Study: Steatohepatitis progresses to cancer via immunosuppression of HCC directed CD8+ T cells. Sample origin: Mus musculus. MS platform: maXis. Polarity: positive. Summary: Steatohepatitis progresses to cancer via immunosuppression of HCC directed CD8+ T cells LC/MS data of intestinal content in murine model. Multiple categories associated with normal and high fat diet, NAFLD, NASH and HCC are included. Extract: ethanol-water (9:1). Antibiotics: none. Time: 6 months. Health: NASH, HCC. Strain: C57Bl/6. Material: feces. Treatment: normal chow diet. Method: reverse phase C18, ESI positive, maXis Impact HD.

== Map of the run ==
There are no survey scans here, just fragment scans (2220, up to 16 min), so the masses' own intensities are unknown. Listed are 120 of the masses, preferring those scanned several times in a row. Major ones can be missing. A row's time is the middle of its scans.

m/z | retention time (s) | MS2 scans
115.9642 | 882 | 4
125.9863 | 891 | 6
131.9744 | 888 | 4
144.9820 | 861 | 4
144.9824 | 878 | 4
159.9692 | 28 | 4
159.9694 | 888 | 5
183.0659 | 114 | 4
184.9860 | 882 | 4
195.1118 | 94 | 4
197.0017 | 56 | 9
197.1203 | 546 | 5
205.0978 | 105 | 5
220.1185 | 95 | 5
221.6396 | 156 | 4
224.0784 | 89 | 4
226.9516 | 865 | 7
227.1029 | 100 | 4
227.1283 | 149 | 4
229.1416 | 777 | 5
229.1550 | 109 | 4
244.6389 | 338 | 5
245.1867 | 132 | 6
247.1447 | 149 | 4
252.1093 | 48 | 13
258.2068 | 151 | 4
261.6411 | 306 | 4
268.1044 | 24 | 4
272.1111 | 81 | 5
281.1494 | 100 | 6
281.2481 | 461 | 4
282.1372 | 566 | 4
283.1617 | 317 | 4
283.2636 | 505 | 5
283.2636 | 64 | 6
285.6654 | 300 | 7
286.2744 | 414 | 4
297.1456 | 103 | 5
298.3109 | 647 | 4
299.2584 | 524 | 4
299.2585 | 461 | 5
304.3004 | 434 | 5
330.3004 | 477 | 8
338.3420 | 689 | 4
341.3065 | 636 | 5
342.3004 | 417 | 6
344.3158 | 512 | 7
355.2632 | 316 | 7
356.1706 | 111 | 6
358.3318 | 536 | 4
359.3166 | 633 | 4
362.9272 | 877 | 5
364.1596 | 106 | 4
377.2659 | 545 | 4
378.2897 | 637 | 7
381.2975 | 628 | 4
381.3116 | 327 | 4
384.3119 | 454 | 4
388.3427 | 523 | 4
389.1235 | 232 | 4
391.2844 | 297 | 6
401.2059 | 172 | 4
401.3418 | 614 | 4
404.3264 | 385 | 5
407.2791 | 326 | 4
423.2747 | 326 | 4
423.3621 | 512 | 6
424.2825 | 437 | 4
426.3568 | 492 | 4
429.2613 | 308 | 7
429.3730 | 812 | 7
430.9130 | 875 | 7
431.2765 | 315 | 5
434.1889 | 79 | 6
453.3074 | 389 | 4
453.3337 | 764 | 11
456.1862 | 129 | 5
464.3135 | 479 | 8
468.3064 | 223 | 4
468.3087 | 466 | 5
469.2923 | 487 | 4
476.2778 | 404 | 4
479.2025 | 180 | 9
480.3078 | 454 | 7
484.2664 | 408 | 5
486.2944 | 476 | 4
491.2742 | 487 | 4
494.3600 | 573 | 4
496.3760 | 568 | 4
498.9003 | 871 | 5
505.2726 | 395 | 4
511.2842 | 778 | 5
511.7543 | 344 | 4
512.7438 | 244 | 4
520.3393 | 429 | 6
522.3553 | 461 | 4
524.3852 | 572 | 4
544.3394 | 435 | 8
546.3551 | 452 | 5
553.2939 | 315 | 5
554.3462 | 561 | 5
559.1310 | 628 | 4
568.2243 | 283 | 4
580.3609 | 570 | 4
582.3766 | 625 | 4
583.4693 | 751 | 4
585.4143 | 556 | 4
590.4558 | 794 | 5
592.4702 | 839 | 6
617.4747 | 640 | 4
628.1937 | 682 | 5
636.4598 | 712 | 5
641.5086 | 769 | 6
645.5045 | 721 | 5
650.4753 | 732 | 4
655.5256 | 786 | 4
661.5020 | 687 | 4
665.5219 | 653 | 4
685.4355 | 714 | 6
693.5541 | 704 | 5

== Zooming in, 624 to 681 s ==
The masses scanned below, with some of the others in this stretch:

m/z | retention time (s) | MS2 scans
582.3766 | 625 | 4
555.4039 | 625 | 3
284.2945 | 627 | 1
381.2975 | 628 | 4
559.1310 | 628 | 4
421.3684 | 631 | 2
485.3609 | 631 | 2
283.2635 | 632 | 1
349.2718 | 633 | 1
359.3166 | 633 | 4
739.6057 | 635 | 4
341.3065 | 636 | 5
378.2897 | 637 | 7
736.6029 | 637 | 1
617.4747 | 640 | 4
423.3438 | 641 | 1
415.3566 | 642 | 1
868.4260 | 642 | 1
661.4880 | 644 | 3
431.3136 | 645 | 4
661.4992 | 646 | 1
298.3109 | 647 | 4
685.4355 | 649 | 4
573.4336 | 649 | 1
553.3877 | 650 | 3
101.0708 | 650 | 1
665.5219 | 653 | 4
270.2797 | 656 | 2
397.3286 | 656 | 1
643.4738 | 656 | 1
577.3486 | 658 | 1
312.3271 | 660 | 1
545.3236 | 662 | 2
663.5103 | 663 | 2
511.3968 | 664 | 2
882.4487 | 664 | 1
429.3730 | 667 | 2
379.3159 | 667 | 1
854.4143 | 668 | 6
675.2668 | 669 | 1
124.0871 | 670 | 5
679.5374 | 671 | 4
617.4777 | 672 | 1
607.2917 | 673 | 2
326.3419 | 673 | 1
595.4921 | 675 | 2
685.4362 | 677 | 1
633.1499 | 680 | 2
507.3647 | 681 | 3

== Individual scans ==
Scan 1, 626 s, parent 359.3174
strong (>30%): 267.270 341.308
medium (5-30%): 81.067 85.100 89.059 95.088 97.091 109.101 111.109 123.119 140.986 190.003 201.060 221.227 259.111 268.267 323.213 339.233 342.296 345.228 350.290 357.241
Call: Tentatively the lipid MG 18:0 (C21H42O4, [M+H]+).
Peak assignments: 341.308 C21H41O3+ loss of H2O; 267.270 C18H35O+ loss of C3H8O3; 109.101 C8H13+; 85.100 C6H13+

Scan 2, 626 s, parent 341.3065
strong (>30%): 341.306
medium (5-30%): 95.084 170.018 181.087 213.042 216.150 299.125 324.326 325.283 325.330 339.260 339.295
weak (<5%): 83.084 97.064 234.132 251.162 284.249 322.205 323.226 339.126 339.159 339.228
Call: Tentative composition C21H41O3+. This scan alone may not settle the call.

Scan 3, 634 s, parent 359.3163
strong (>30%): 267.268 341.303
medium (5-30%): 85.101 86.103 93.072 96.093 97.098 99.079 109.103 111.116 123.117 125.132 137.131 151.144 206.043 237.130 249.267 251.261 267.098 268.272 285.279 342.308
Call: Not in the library, but it fragments like Ceratodictyol (CCCCCCCCCCC(O)C=CCCCOCC(O)CO) offset by +28.0313 = +C2H4. (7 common, 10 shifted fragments) Ion C21H43O4+, neutral C21H42O4. Treat the relationship as a lead only.
Peak assignments: 341.303 C21H41O3+ loss of H2O; 285.279 C18H37O2+ loss of C3H6O2; 267.268 C18H35O+ loss of C3H8O3; 137.131 C10H17+; 125.132 C9H17+; 123.117 C9H15+; 111.116 C8H15+; 109.103 C8H13+; 85.101 C6H13+

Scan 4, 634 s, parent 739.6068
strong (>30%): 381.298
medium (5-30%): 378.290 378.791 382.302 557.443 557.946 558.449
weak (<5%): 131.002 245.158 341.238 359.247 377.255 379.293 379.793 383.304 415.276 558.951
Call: Comes out with scan 1, and together they fit one molecule, C21H42O4, as [M+H]+ there and [2M+Na]+ here. So this ion is probably C42H84NaO8+.

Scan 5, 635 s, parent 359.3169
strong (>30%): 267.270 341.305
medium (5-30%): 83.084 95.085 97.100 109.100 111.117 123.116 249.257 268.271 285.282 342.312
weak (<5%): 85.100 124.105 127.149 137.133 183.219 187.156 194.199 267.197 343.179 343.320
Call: The ion is C21H43O4+. Likely class: Glycerolipids.
Peak assignments: 341.305 C21H41O3+ loss of H2O; 285.282 C18H37O2+ loss of C3H6O2; 267.270 C18H35O+ loss of C3H8O3; 249.257 C18H33+; 137.133 C10H17+; 123.116 C9H15+; 111.117 C8H15+; 109.100 C8H13+; 97.100 C7H13+; 95.085 C7H11+; 83.084 C6H11+

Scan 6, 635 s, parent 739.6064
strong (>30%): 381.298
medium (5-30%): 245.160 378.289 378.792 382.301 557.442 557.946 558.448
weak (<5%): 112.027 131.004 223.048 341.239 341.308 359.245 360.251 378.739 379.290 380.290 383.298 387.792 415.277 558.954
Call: Elutes with scan 1, and the two masses fit one molecule, C21H42O4, as [M+H]+ there and [2M+Na]+ here. That would make the ion C42H84NaO8+.

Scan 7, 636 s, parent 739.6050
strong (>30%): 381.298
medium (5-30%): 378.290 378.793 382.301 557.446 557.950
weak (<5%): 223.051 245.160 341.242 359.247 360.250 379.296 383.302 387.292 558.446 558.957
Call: Elutes with scan 1, and the two masses fit one molecule, C21H42O4, as [M+H]+ there and [2M+Na]+ here. The ion is then C42H84NaO8+.
Peak assignments: 557.446 C32H61O7+

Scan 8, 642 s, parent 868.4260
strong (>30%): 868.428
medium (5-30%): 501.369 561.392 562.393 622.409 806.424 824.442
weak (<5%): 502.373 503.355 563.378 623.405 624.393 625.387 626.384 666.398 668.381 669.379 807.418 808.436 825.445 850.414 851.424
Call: Losses from the precursor: H2O to 850.414, CO2 to 824.442.

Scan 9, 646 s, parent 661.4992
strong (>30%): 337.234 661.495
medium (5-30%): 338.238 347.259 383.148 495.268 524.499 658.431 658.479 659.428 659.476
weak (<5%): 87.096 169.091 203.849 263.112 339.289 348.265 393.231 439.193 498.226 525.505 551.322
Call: Unassigned.

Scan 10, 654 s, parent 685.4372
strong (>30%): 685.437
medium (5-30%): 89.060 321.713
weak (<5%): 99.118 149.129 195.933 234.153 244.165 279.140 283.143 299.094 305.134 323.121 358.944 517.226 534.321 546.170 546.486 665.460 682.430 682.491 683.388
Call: Tentative composition C42H63NaO4P+. Another ion of the same compound would help confirm this.

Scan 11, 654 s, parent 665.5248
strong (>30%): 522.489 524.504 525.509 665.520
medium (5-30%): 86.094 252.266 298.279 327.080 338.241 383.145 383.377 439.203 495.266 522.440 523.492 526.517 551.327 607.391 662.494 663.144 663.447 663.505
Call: The ion is C35H74N2O7P+. Likely class: Organic phosphoric acids and derivatives. This scan alone may not settle the call.
Peak assignments: 665.520 C35H74N2O7P+ (precursor); 526.517 C33H68NO3+; 524.504 C33H66NO3+; 522.489 C33H64NO3+; 252.266 C17H34N+

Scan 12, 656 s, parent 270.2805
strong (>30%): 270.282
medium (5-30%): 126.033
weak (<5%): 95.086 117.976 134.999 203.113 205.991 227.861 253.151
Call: Tentative composition C17H36NO+. This scan alone may not settle the call.

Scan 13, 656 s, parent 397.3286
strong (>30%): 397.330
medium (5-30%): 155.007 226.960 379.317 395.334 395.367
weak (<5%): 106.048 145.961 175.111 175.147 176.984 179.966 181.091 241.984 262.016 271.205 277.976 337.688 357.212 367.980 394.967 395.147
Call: Losses from the precursor: H2O to 379.317. By mass alone: 106.048 C3H8NO3+.

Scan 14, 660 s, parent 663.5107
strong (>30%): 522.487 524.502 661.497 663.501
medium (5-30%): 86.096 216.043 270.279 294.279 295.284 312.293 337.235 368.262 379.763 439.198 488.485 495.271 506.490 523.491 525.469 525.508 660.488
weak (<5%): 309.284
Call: Losses from the precursor: C2H8NO4P to 522.487. By mass alone: 86.096 C5H12N+.

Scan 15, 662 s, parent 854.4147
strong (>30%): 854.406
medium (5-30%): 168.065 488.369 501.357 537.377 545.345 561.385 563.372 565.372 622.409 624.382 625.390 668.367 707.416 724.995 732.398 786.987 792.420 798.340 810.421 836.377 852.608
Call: Losses from the precursor: CO2 to 810.421.

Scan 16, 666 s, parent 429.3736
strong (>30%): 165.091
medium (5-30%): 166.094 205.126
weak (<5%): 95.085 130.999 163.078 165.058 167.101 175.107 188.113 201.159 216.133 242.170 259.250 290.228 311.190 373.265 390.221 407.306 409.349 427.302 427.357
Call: The ion is C29H49O2+. This scan alone may not settle the call.
Peak assignments: 165.091 C10H13O2+

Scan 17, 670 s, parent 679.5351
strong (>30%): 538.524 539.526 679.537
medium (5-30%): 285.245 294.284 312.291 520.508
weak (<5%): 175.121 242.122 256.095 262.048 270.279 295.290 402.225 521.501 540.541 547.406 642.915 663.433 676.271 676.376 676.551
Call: Likely the lipid PE-Cer 34:0;O3 (C36H75N2O7P, [M+H]+). This scan alone may not settle the call.
Peak assignments: 679.537 C36H76N2O7P+ (precursor); 547.406 C30H60O6P+; 521.501 C33H65N2O2+; 520.508 C34H66NO2+; 312.291 C19H38NO2+; 270.279 C17H36NO+

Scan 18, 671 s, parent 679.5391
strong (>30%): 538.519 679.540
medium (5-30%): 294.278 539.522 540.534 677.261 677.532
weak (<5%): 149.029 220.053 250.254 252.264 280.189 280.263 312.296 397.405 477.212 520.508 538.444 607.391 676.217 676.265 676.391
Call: Tentatively the lipid PE-Cer 34:0;O3 (C36H75N2O7P, [M+H]+). This scan alone may not settle the call.
Peak assignments: 679.540 C36H76N2O7P+ (precursor); 540.534 C34H70NO3+; 538.519 C34H68NO3+; 294.278 C19H36NO+; 250.254 C17H32N+

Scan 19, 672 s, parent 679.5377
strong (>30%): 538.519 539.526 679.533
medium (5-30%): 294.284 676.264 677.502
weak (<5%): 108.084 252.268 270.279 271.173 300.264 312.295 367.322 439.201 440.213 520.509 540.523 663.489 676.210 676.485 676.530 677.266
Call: Tentatively the lipid PE-Cer 34:0;O3 (C36H75N2O7P, [M+H]+).
Peak assignments: 679.533 C36H76N2O7P+ (precursor); 538.519 C34H68NO3+; 520.509 C34H66NO2+; 252.268 C17H34N+

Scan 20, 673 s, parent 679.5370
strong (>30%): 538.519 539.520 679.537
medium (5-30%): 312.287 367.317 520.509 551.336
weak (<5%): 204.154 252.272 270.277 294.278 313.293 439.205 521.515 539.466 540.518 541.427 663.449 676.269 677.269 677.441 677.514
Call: Tentative composition C36H76N2O7P+.
Peak assignments: 679.537 C36H76N2O7P+ (precursor); 538.519 C34H68NO3+; 520.509 C34H66NO2+; 367.317 C23H43O3+; 312.287 C19H38NO2+; 294.278 C19H36NO+

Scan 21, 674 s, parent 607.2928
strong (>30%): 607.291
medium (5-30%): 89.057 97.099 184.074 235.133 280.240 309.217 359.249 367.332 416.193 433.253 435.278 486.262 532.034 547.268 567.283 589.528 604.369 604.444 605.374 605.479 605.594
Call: Losses from the precursor: C2H4O2 to 547.268.

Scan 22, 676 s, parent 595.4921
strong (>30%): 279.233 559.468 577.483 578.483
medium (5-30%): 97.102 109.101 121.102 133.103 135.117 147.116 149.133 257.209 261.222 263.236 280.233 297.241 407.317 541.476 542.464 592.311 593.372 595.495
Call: Tentative composition C36H67O6+.
Peak assignments: 595.495 C36H67O6+ (precursor); 577.483 C36H65O5+ loss of H2O; 559.468 C36H63O4+ loss of 2 H2O; 407.317 C25H43O4+; 297.241 C18H33O3+; 279.233 C18H31O2+; 263.236 C18H31O+; 261.222 C18H29O+; 257.209 C15H29O3+; 149.133 C11H17+; 147.116 C11H15+; 135.117 C10H15+; 133.103 C10H13+; 121.102 C9H13+; 109.101 C8H13+; 97.102 C7H13+

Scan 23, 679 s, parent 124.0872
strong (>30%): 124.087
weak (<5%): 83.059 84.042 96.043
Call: The ion is C6H10N3+. This scan alone may not settle the call.

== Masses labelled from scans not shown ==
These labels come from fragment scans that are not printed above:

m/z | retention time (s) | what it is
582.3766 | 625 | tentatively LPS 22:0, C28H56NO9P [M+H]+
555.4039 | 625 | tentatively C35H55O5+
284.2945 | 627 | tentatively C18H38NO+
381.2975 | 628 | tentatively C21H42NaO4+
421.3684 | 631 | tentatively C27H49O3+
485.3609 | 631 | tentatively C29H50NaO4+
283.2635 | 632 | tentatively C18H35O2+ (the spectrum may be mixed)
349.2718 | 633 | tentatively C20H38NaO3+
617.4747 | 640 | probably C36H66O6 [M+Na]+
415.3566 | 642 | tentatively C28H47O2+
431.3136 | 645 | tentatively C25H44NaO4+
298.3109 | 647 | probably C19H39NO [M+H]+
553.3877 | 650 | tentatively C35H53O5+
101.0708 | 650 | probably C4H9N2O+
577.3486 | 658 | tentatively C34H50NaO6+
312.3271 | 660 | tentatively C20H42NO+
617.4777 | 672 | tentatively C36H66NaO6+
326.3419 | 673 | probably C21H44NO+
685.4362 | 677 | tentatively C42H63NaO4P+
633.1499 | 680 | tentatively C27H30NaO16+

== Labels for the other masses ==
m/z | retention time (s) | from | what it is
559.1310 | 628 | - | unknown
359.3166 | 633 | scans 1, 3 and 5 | tentatively MG 18:0, C21H42O4 [M+H]+
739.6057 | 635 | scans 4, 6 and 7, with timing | probably [2M+Na]+ of the molecule that gives 359.3166 (tentatively MG 18:0)
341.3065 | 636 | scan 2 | tentatively C21H41O3+
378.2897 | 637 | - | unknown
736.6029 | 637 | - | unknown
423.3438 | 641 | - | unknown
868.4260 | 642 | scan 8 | unknown
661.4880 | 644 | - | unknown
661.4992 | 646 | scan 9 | unknown
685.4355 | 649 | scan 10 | tentatively C42H63NaO4P+
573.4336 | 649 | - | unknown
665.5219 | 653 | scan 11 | probably C35H74N2O7P+
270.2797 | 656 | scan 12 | tentatively C17H36NO+
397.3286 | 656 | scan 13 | unknown
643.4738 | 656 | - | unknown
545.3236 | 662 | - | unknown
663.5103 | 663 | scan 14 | unknown
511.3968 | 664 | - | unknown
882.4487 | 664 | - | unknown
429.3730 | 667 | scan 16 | probably C29H49O2+
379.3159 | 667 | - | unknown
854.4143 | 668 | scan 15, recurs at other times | unknown (perhaps background, or a peak's tail)
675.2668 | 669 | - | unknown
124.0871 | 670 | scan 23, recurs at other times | probably C6H10N3+ (perhaps background, or a peak's tail)
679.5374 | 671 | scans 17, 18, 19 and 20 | likely PE-Cer 34:0;O3, C36H75N2O7P [M+H]+
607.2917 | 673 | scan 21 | unknown
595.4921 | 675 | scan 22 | tentatively C36H67O6+
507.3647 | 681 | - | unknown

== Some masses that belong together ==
- At 633 s, 2 masses probably come from one molecule, tentatively MG 18:0 (C21H42O4): 359.3166 [M+H]+ and 739.6057 [2M+Na]+.